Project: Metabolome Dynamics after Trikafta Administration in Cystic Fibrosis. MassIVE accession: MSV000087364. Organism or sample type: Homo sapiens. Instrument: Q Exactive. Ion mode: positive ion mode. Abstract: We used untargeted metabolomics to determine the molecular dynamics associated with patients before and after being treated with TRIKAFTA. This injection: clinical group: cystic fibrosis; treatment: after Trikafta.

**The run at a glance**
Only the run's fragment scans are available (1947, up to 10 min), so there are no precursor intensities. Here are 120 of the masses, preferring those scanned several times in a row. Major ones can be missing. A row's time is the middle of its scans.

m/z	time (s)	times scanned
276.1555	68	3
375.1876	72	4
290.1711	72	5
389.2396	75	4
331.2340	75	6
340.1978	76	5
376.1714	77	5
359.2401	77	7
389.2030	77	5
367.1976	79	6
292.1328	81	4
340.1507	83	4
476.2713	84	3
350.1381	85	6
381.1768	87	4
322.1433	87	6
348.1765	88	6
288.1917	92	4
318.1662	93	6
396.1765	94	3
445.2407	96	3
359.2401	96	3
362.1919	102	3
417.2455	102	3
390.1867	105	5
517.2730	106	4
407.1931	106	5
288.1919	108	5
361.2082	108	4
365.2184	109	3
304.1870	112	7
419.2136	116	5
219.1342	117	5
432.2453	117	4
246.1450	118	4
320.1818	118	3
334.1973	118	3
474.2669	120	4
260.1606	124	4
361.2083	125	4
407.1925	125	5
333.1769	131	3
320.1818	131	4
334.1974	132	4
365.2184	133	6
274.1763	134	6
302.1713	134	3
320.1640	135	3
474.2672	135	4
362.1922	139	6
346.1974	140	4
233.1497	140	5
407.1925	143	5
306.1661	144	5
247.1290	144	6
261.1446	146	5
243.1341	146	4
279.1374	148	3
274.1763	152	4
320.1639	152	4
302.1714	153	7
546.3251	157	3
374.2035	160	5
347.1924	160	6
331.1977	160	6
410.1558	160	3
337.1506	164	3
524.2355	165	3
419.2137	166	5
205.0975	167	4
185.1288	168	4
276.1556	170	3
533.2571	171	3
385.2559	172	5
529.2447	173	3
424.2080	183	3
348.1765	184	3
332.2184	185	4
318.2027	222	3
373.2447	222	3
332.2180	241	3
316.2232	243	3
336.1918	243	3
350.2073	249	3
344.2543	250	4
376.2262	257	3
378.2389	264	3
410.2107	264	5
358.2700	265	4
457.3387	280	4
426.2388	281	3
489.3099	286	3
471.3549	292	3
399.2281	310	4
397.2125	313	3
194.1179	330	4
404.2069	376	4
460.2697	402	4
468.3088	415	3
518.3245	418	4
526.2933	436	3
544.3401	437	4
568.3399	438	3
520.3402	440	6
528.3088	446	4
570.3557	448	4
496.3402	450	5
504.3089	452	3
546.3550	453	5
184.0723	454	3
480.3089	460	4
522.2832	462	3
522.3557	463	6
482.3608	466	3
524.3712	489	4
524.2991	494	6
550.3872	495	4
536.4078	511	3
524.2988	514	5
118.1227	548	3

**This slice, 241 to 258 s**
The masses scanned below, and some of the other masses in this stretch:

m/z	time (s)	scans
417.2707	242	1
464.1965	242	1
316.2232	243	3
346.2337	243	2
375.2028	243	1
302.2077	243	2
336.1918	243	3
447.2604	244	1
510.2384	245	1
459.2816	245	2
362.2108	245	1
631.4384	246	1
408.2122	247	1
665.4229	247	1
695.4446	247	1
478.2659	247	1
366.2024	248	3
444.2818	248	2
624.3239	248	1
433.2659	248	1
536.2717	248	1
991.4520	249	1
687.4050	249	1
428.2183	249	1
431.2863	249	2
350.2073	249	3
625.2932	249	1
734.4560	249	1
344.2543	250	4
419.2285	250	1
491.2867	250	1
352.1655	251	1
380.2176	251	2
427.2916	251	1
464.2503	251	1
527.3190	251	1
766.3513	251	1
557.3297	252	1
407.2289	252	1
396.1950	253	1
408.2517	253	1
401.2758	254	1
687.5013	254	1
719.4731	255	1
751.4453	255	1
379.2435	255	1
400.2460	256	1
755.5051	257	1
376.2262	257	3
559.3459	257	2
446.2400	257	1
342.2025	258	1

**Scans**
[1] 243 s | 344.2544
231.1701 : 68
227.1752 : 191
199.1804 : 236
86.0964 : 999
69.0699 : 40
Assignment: C17H34N3O4+; most likely C17H33N3O4 as [M+H]+. No structure assigned.
Peak assignments: 231.1701 = C11H23N2O3+ loss of C6H11NO; 227.1752 = C12H23N2O2+ loss of C5H11NO2; 199.1804 = C11H23N2O+ loss of C6H11NO3; 86.0964 = C5H12N+; 69.0699 = C5H9+
Ranked candidates for C17H33N3O4 [M+H]+: 0.18 Ile-Ile-Val, CCC(C)C(N)C(=O)NC(C(=O)NC(C(=O)O)C(C)C)C(C)CC; 0.07 Leu-Ile-Val, CCC(C)C(NC(=O)C(N)CC(C)C)C(=O)NC(C(=O)O)C(C)C; 0.07 Ile-Leu-Val, CCC(C)C(N)C(=O)NC(CC(C)C)C(=O)NC(C(=O)O)C(C)C; 0.05 Leu-Leu-Val, CC(C)CC(N)C(=O)NC(CC(C)C)C(=O)NC(C(=O)O)C(C)C; 0.63 not listed

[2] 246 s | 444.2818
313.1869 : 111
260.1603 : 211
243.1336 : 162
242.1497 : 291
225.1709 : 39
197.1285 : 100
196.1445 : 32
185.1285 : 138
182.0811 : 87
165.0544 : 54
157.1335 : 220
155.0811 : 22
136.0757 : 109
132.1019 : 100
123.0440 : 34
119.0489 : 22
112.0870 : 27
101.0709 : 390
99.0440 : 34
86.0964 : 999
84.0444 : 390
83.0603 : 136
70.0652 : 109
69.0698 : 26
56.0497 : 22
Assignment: C20H38N5O6+; most likely C20H37N5O6 as [M+H]+. No structure assigned.
Peak assignments: 313.1869 = C14H25N4O4+ loss of C6H13NO2; 260.1603 = C11H22N3O4+ loss of C9H16N2O2; 243.1336 = C11H19N2O4+; 242.1497 = C11H20N3O3+; 197.1285 = C10H17N2O2+; 185.1285 = C9H17N2O2+; 182.0811 = C9H12NO3+; 165.0544 = C9H9O3+; 157.1335 = C8H17N2O+; 136.0757 = C8H10NO+; 132.1019 = C6H14NO2+; 101.0709 = C4H9N2O+; 86.0964 = C5H12N+; 84.0444 = C4H6NO+; 83.0603 = C4H7N2+; 70.0652 = C4H8N+

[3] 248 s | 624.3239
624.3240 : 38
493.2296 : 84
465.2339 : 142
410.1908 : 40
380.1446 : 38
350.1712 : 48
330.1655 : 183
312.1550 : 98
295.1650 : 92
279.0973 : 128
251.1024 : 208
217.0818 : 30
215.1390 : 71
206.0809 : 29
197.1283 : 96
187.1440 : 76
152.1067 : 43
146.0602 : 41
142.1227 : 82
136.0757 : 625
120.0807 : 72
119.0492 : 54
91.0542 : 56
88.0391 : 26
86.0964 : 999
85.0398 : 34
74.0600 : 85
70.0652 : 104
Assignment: C29H46N5O10+; most likely C29H45N5O10 as [M+H]+. No structure assigned. Likely class: Polypeptides.
Peak assignments: 624.3240 = precursor; 493.2296 = C23H33N4O8+ loss of C6H13NO2; 465.2339 = C22H33N4O7+ loss of C7H13NO3; 350.1712 = C17H24N3O5+; 330.1655 = C14H24N3O6+; 312.1550 = C14H22N3O5+; 295.1650 = C15H23N2O4+; 279.0973 = C13H15N2O5+; 251.1024 = C12H15N2O4+; 215.1390 = C10H19N2O3+; 197.1283 = C10H17N2O2+; 187.1440 = C9H19N2O2+; 152.1067 = C9H14NO+; 146.0602 = C9H8NO+; 142.1227 = C8H16NO+; 136.0757 = C8H10NO+; 120.0807 = C8H10N+; 119.0492 = C8H7O+; 91.0542 = C7H7+; 86.0964 = C5H12N+; 74.0600 = C3H8NO+; 70.0652 = C4H8N+

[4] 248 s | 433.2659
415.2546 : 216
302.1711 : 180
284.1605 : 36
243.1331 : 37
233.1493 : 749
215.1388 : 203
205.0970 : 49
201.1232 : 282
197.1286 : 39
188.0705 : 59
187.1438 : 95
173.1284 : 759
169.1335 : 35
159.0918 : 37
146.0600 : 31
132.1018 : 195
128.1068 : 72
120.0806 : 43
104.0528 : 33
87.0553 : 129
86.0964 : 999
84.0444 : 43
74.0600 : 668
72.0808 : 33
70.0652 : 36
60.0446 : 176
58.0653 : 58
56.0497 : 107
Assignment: C19H37N4O7+; most likely C19H36N4O7 as [M+H]+. No structure assigned.
Peak assignments: 415.2546 = C19H35N4O6+ loss of H2O; 302.1711 = C13H24N3O5+ loss of C6H13NO2; 233.1493 = C10H21N2O4+; 215.1388 = C10H19N2O3+; 205.0970 = C11H13N2O2+; 201.1232 = C9H17N2O3+; 188.0705 = C11H10NO2+; 187.1438 = C9H19N2O2+; 173.1284 = C8H17N2O2+; 132.1018 = C6H14NO2+; 128.1068 = C7H14NO+; 120.0806 = C8H10N+; 87.0553 = C3H7N2O+; 86.0964 = C5H12N+; 84.0444 = C4H6NO+; 74.0600 = C3H8NO+; 60.0446 = C2H6NO+; 58.0653 = C3H8N+; 56.0497 = C3H6N+

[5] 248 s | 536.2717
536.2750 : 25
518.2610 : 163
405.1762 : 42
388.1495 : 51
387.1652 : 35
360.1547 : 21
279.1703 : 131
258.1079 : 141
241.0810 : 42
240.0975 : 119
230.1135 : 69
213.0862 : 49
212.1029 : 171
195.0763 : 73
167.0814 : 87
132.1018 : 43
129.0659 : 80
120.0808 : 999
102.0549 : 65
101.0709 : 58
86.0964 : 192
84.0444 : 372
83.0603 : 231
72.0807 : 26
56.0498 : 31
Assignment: Best ion formula, uncertain: C25H38N5O8+. Another ion of the same compound would help confirm this.
Peak assignments: 536.2750 = precursor; 518.2610 = C25H36N5O7+ loss of H2O; 405.1762 = C19H25N4O6+ loss of C6H13NO2; 388.1495 = C19H22N3O6+ loss of C6H16N2O2; 279.1703 = C15H23N2O3+; 258.1079 = C10H16N3O5+; 240.0975 = C10H14N3O4+; 230.1135 = C9H16N3O4+; 213.0862 = C9H13N2O4+; 212.1029 = C9H14N3O3+; 195.0763 = C9H11N2O3+; 167.0814 = C8H11N2O2+; 132.1018 = C6H14NO2+; 129.0659 = C5H9N2O2+; 120.0808 = C8H10N+; 102.0549 = C4H8NO2+; 101.0709 = C4H9N2O+; 86.0964 = C5H12N+; 84.0444 = C4H6NO+; 83.0603 = C4H7N2+

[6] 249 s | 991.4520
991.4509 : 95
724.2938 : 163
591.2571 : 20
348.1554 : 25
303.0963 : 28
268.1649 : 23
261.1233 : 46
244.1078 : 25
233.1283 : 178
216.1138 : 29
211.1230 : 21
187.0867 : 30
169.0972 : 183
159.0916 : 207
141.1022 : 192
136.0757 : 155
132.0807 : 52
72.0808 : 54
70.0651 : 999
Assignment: Small ions: 169.0972 C8H13N2O2+, 159.0916 C10H11N2+, 141.1022 C7H13N2O+, 136.0757 C8H10NO+, 132.0807 C9H10N+, 72.0808 C4H10N+, 70.0651 C4H8N+. Possible markers: 159.0916 (tryptophan immonium), 136.0757 (tyrosine immonium), 70.0651 (proline immonium). No formula scored well. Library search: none.

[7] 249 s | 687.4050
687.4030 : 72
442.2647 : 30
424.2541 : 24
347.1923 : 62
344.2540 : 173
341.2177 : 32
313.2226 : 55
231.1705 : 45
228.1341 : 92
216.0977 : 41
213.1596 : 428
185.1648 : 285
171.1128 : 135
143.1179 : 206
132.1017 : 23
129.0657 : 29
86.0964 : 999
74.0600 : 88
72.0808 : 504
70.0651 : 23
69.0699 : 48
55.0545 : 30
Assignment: Small ions: 171.1128 C8H15N2O2+, 143.1179 C7H15N2O+, 86.0964 C5H12N+, 74.0600 C3H8NO+, 72.0808 C4H10N+. Possible markers: 86.0964 (leucine or isoleucine immonium). No formula scored well. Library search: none.

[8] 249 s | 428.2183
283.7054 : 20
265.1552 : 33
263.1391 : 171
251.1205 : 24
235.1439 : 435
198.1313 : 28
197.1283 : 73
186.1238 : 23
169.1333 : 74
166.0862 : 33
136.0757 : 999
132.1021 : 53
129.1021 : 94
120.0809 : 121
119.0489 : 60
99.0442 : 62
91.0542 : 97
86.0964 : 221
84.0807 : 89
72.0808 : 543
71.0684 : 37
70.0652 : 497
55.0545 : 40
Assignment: Tentatively Tyr-Val-Phe, CC(C)C(NC(=O)C(N)Cc1ccc(O)cc1)C(=O)NC(Cc1ccccc1)C(=O)O or a related isomer (C23H29N3O5, [M+H]+). Likely class: Carboxylic acids and derivatives.
Peak assignments: 263.1391 = C14H19N2O3+ loss of C9H11NO2; 235.1439 = C13H19N2O2+ loss of C10H11NO3; 197.1283 = C10H17N2O2+; 169.1333 = C9H17N2O+; 136.0757 = C8H10NO+; 132.1021 = C6H14NO2+; 129.1021 = C6H13N2O+; 120.0809 = C8H10N+; 119.0489 = C8H7O+; 99.0442 = C5H7O2+; 91.0542 = C7H7+; 86.0964 = C5H12N+; 84.0807 = C5H10N+; 72.0808 = C4H10N+; 70.0652 = C4H8N+

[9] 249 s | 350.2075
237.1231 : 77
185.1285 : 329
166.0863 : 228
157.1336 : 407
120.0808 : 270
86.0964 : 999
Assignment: Composition C18H28N3O4+; not identified further. Likely class: Polypeptides.
Peak assignments: 237.1231 = C12H17N2O3+ loss of C6H11NO; 185.1285 = C9H17N2O2+ loss of C9H11NO2; 166.0863 = C9H12NO2+ loss of C9H16N2O2; 157.1336 = C8H17N2O+ loss of C10H11NO3; 120.0808 = C8H10N+; 86.0964 = C5H12N+

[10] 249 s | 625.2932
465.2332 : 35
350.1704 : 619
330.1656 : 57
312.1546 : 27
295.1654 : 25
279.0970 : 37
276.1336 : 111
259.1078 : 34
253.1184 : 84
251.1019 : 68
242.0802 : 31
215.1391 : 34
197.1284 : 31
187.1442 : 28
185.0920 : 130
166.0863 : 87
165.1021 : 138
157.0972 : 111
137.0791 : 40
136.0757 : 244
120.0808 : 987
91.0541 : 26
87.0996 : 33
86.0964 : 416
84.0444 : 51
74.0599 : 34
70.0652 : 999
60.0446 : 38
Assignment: Small ions: 166.0863 C9H12NO2+, 165.1021 C9H13N2O+, 157.0972 C7H13N2O2+, 136.0757 C8H10NO+, 120.0808 C8H10N+, 86.0964 C5H12N+, 84.0444 C4H6NO+, 70.0652 C4H8N+. Possible markers: 136.0757 (tyrosine immonium), 120.0808 (phenylalanine immonium), 86.0964 (leucine or isoleucine immonium). No formula scored well. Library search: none.

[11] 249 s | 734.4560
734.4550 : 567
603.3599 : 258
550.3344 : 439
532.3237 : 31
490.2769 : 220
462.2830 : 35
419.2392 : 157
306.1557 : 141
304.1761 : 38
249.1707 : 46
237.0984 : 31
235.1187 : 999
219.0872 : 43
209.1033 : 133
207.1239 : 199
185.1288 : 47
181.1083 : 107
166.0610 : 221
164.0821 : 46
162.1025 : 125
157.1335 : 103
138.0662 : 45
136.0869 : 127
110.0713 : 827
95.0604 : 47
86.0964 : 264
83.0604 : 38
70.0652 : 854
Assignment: C35H60N9O8+; most likely C35H59N9O8 as [M+H]+. No structure assigned. Likely class: Polypeptides.
Peak assignments: 734.4550 = precursor; 603.3599 = C29H47N8O6+ loss of C6H13NO2; 550.3344 = C26H44N7O6+ loss of C9H16N2O2; 490.2769 = C23H36N7O5+; 249.1707 = C13H21N4O+; 235.1187 = C11H15N4O2+; 209.1033 = C9H13N4O2+; 207.1239 = C10H15N4O+; 185.1288 = C9H17N2O2+; 181.1083 = C8H13N4O+; 166.0610 = C7H8N3O2+; 164.0821 = C8H10N3O+; 162.1025 = C9H12N3+; 157.1335 = C8H17N2O+; 138.0662 = C6H8N3O+; 136.0869 = C7H10N3+; 110.0713 = C5H8N3+; 95.0604 = C5H7N2+; 86.0964 = C5H12N+; 70.0652 = C4H8N+

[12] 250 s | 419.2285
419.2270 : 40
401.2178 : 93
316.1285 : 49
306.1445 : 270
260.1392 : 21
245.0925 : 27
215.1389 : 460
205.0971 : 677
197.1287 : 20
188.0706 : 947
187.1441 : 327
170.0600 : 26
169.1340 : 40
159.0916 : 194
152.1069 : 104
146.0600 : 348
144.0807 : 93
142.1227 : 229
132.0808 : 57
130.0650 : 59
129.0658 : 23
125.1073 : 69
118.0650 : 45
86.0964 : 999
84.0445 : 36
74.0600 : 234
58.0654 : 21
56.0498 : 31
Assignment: Tentatively CCC(C)C(N)C(=O)NC(C(=O)NC(Cc1c[nH]c2ccccc12)C(=O)O)C(C)O or a related isomer (C21H30N4O5, [M+H]+). Likely class: Polypeptides.
Peak assignments: 419.2270 = precursor; 401.2178 = C21H29N4O4+ loss of H2O; 316.1285 = C16H18N3O4+ loss of C5H13NO; 306.1445 = C15H20N3O4+ loss of C6H11NO; 215.1389 = C10H19N2O3+; 205.0971 = C11H13N2O2+; 188.0706 = C11H10NO2+; 187.1441 = C9H19N2O2+; 169.1340 = C9H17N2O+; 159.0916 = C10H11N2+; 152.1069 = C9H14NO+; 146.0600 = C9H8NO+; 144.0807 = C10H10N+; 142.1227 = C8H16NO+; 132.0808 = C9H10N+; 130.0650 = C9H8N+; 125.1073 = C7H13N2+; 118.0650 = C8H8N+; 86.0964 = C5H12N+; 74.0600 = C3H8NO+

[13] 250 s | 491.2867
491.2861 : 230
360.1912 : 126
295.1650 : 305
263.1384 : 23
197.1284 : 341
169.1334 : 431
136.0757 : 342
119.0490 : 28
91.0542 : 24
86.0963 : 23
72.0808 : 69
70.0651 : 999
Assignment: C25H39N4O6+; most likely C25H38N4O6 as [M+H]+. No structure assigned. Likely class: Polypeptides.
Peak assignments: 491.2861 = precursor; 360.1912 = C19H26N3O4+ loss of C6H13NO2; 295.1650 = C15H23N2O4+ loss of C10H16N2O2; 197.1284 = C10H17N2O2+; 169.1334 = C9H17N2O+; 136.0757 = C8H10NO+; 72.0808 = C4H10N+; 70.0651 = C4H8N+
Ranked candidates for C25H38N4O6 [M+H]+: 0.18 CCC(C)C(NC(=O)C(Cc1ccc(O)cc1)NC(=O)C(NC(=O)C1CCCN1)C(C)C)C(=O)O; 0.15 CC(C)CC(NC(=O)C(Cc1ccc(O)cc1)NC(=O)C(NC(=O)C1CCCN1)C(C)C)C(=O)O (in silico); 0.67 not listed

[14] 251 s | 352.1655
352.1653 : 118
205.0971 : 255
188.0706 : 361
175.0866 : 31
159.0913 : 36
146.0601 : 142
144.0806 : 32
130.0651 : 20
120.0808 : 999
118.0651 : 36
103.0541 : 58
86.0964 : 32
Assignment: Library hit: H-phe-trp-oh; C20H21N3O3; [M+H]+; NC(Cc1ccccc1)C(=O)NC(Cc1c[nH]c2ccccc12)C(=O)O. (Organic acids and derivatives > Carboxylic acids and derivatives).
Peak assignments: 352.1653 = precursor; 205.0971 = C11H13N2O2+ (*NC(Cc1c[nH]c2ccccc12)C(=O)O); 188.0706 = C11H10NO2+ (*C(Cc1c[nH]c2ccccc12)C(=O)O); 175.0866 = C10H11N2O+ loss of C10H11NO2; 159.0913 = C10H11N2+ tryptophan immonium; 146.0601 = C9H8NO+; 130.0651 = C9H8N+ indolylmethyl (quinolinium); 120.0808 = C8H10N+ phenylalanine immonium; 103.0541 = C8H7+

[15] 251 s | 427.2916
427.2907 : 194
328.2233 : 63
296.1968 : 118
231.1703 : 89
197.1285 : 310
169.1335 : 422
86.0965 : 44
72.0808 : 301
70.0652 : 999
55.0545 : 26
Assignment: C21H39N4O5+; most likely C21H38N4O5 as [M+H]+. No structure assigned.
Peak assignments: 427.2907 = precursor; 328.2233 = C16H30N3O4+ loss of C5H9NO; 296.1968 = C15H26N3O3+ loss of C6H13NO2; 231.1703 = C11H23N2O3+ loss of C10H16N2O2; 197.1285 = C10H17N2O2+; 169.1335 = C9H17N2O+; 86.0965 = C5H12N+; 72.0808 = C4H10N+; 70.0652 = C4H8N+

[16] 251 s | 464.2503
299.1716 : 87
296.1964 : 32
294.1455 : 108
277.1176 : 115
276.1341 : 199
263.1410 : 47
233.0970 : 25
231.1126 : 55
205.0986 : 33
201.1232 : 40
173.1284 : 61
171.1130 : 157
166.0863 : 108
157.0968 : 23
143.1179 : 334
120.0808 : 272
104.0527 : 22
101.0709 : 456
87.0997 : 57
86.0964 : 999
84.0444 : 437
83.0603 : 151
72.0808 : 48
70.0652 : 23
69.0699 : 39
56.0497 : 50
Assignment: C22H34N5O6+; most likely C22H33N5O6 as [M+H]+. No structure assigned. Likely class: Polypeptides.
Peak assignments: 299.1716 = C13H23N4O4+ loss of C9H11NO2; 294.1455 = C14H20N3O4+ loss of C8H14N2O2; 277.1176 = C14H17N2O4+ loss of C8H17N3O2; 276.1341 = C14H18N3O3+ loss of C8H16N2O3; 231.1126 = C13H15N2O2+; 201.1232 = C9H17N2O3+; 173.1284 = C8H17N2O2+; 171.1130 = C8H15N2O2+; 166.0863 = C9H12NO2+; 143.1179 = C7H15N2O+; 120.0808 = C8H10N+; 101.0709 = C4H9N2O+; 86.0964 = C5H12N+; 84.0444 = C4H6NO+; 83.0603 = C4H7N2+; 72.0808 = C4H10N+; 56.0497 = C3H6N+
Ranked candidates for C22H33N5O6 [M+H]+: 0.13 CCC(C)C(NC(=O)CN)C(=O)NC(CCC(N)=O)C(=O)NC(Cc1ccccc1)C(=O)O (in silico); 0.03 CC(C)CC(NC(=O)CN)C(=O)NC(CCC(N)=O)C(=O)NC(Cc1ccccc1)C(=O)O (in silico); 0.84 not listed

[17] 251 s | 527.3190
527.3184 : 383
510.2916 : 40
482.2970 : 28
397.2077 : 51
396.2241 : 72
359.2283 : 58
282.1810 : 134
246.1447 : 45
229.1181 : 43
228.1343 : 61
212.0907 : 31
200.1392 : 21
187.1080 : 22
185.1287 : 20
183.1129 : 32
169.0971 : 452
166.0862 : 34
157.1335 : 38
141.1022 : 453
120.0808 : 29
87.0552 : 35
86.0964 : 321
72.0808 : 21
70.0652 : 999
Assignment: C24H43N6O7+; most likely C24H42N6O7 as [M+H]+. No structure assigned. Likely class: Polypeptides.
Peak assignments: 527.3184 = precursor; 510.2916 = C24H40N5O7+ loss of NH3; 397.2077 = C18H29N4O6+ loss of C6H14N2O; 396.2241 = C18H30N5O5+ loss of C6H13NO2; 359.2283 = C16H31N4O5+ loss of C8H12N2O2; 282.1810 = C14H24N3O3+; 246.1447 = C10H20N3O4+; 229.1181 = C10H17N2O4+; 228.1343 = C10H18N3O3+; 169.0971 = C8H13N2O2+; 141.1022 = C7H13N2O+; 86.0964 = C5H12N+; 70.0652 = C4H8N+
Ranked candidates for C24H42N6O7 [M+H]+: 0.07 CCC(C)C(NC(=O)C(CC(N)=O)NC(=O)C(CC(C)C)NC(=O)C(C)NC(=O)C1CCCN1)C(=O)O (in silico); 0.03 CC(C)CC(NC(=O)C(CC(N)=O)NC(=O)C(CC(C)C)NC(=O)C(C)NC(=O)C1CCCN1)C(=O)O (in silico); 0.90 not listed

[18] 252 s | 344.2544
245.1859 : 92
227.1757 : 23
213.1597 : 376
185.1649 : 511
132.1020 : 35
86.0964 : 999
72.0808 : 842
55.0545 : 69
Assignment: C17H34N3O4+; most likely C17H33N3O4 as [M+H]+. No structure assigned. Likely class: Polypeptides.
Peak assignments: 245.1859 = C12H25N2O3+ loss of C5H9NO; 213.1597 = C11H21N2O2+ loss of C6H13NO2; 185.1649 = C10H21N2O+ loss of C7H13NO3; 86.0964 = C5H12N+; 72.0808 = C4H10N+; 55.0545 = C4H7+
Ranked candidates for C17H33N3O4 [M+H]+: 0.06 Val-Ile-Ile, CCC(C)C(NC(=O)C(NC(=O)C(N)C(C)C)C(C)CC)C(=O)O; 0.04 Val-Ile-Leu, CCC(C)C(NC(=O)C(N)C(C)C)C(=O)NC(CC(C)C)C(=O)O; 0.03 Val-Leu-Ile, CCC(C)C(NC(=O)C(CC(C)C)NC(=O)C(N)C(C)C)C(=O)O; 0.87 not listed

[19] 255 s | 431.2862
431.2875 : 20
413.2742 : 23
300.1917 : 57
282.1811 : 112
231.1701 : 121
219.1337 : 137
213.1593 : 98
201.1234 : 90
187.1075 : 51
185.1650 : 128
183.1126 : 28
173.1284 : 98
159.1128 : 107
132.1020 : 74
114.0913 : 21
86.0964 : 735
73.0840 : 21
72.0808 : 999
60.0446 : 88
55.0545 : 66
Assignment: C20H39N4O6+; most likely C20H38N4O6 as [M+H]+. No structure assigned. Likely class: Polypeptides.
Peak assignments: 431.2875 = precursor; 300.1917 = C14H26N3O4+ loss of C6H13NO2; 282.1811 = C14H24N3O3+ loss of C6H15NO3; 231.1701 = C11H23N2O3+; 219.1337 = C9H19N2O4+; 213.1593 = C11H21N2O2+; 201.1234 = C9H17N2O3+; 187.1075 = C8H15N2O3+; 185.1650 = C10H21N2O+; 173.1284 = C8H17N2O2+; 159.1128 = C7H15N2O2+; 132.1020 = C6H14NO2+; 86.0964 = C5H12N+; 72.0808 = C4H10N+; 60.0446 = C2H6NO+; 55.0545 = C4H7+

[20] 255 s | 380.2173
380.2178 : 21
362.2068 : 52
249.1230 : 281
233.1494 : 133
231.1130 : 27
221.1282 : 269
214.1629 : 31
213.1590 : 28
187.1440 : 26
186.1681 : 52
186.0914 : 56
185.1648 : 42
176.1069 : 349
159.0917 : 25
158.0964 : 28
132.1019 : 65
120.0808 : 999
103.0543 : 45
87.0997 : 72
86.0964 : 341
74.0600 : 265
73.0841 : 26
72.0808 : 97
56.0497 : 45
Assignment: Tentatively Phe-Leu-Thr, CC(C)CC(NC(=O)C(N)Cc1ccccc1)C(=O)NC(C(=O)O)C(C)O or a related isomer (C19H29N3O5, [M+H]+).
Peak assignments: 380.2178 = precursor; 362.2068 = C19H28N3O4+ loss of H2O; 249.1230 = C13H17N2O3+ loss of C6H13NO2; 233.1494 = C10H21N2O4+ loss of C9H9NO; 221.1282 = C12H17N2O2+ loss of C7H13NO3; 186.0914 = C12H12NO+ loss of C7H18N2O4; 185.1648 = C10H21N2O+ loss of C9H9NO4; 176.1069 = C11H14NO+; 132.1019 = C6H14NO2+; 120.0808 = C8H10N+; 103.0543 = C8H7+; 86.0964 = C5H12N+; 74.0600 = C3H8NO+; 72.0808 = C4H10N+; 56.0497 = C3H6N+

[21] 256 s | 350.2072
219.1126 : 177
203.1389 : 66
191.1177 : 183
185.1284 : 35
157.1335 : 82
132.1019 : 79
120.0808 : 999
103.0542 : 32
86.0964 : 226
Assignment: C18H28N3O4+; most likely C18H27N3O4 as [M+H]+. No structure assigned.
Peak assignments: 219.1126 = C12H15N2O2+ loss of C6H13NO2; 203.1389 = C9H19N2O3+ loss of C9H9NO; 191.1177 = C11H15N2O+ loss of C7H13NO3; 157.1335 = C8H17N2O+ loss of C10H11NO3; 132.1019 = C6H14NO2+; 120.0808 = C8H10N+; 86.0964 = C5H12N+
Ranked candidates for C18H27N3O4 [M+H]+: 0.16 Ala-Phe-Leu, CC(C)CC(NC(=O)C(Cc1ccccc1)NC(=O)C(C)N)C(=O)O; 0.12 Ala-Phe-Ile, CCC(C)C(NC(=O)C(Cc1ccccc1)NC(=O)C(C)N)C(=O)O; 0.72 not listed

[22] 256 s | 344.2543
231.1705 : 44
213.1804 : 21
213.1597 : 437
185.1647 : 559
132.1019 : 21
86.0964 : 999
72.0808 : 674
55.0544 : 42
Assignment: C17H34N3O4+; most likely C17H33N3O4 as [M+H]+. No structure assigned. Likely class: Polypeptides.
Peak assignments: 231.1705 = C11H23N2O3+ loss of C6H11NO; 213.1597 = C11H21N2O2+ loss of C6H13NO2; 185.1647 = C10H21N2O+ loss of C7H13NO3; 86.0964 = C5H12N+; 72.0808 = C4H10N+; 55.0544 = C4H7+
Ranked candidates for C17H33N3O4 [M+H]+: 0.06 Val-Ile-Ile, CCC(C)C(NC(=O)C(NC(=O)C(N)C(C)C)C(C)CC)C(=O)O; 0.04 Val-Ile-Leu, CCC(C)C(NC(=O)C(N)C(C)C)C(=O)NC(CC(C)C)C(=O)O; 0.03 Val-Leu-Ile, CCC(C)C(NC(=O)C(CC(C)C)NC(=O)C(N)C(C)C)C(=O)O; 0.87 not listed

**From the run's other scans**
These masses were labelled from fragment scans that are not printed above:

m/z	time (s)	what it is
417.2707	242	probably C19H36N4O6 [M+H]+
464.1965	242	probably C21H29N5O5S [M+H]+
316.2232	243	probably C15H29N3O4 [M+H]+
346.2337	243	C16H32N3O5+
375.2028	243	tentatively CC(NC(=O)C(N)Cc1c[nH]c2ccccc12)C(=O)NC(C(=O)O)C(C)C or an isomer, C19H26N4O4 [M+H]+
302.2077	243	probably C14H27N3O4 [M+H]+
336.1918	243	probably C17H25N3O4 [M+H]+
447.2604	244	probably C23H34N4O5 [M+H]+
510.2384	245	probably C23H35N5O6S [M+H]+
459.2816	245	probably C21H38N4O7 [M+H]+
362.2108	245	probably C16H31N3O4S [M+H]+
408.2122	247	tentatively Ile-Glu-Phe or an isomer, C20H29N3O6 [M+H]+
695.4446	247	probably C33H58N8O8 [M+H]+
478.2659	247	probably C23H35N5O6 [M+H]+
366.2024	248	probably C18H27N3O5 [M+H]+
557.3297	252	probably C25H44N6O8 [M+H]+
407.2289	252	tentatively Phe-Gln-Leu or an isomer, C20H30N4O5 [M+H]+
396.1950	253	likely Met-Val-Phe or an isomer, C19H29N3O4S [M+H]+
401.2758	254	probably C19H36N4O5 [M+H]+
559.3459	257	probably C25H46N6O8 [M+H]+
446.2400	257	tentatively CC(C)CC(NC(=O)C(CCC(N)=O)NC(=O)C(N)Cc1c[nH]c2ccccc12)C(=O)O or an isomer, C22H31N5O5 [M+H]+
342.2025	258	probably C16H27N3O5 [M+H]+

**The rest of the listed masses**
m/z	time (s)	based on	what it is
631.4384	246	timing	probably [2M+H]+ of the molecule that gives 316.2232 (C15H29N3O4)
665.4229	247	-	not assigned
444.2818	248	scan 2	probably C20H37N5O6 [M+H]+
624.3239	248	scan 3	probably C29H45N5O10 [M+H]+
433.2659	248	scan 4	probably C19H36N4O7 [M+H]+
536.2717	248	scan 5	tentatively C25H38N5O8+
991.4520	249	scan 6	not assigned
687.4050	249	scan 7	not assigned
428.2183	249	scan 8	tentatively Tyr-Val-Phe or an isomer, C23H29N3O5 [M+H]+
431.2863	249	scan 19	probably C20H38N4O6 [M+H]+
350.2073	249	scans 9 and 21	probably C18H27N3O4 [M+H]+
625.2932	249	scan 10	not assigned
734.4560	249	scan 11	probably C35H59N9O8 [M+H]+
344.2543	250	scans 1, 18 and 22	probably C17H33N3O4 [M+H]+
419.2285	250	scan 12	tentatively CCC(C)C(N)C(=O)NC(C(=O)NC(Cc1c[nH]c2ccccc12)C(=O)O)C(C)O or an isomer, C21H30N4O5 [M+H]+
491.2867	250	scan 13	probably C25H38N4O6 [M+H]+
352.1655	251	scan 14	putatively H-phe-trp-oh, C20H21N3O3 [M+H]+
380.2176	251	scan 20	tentatively Phe-Leu-Thr or an isomer, C19H29N3O5 [M+H]+
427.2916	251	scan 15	probably C21H38N4O5 [M+H]+
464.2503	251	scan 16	probably C22H33N5O6 [M+H]+
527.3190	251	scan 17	probably C24H42N6O7 [M+H]+
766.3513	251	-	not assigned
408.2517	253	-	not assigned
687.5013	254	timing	probably [2M+H]+ of the molecule that gives 344.2543 (C17H33N3O4)
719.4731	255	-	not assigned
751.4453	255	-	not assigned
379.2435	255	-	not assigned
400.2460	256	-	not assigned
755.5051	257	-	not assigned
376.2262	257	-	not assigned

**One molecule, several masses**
- At 243 s, 2 masses probably come from one molecule, C15H29N3O4: 316.2232 [M+H]+ and 631.4384 [2M+H]+.
- At 250 s, 2 masses probably come from one molecule, C17H33N3O4: 344.2543 [M+H]+ and 687.5013 [2M+H]+.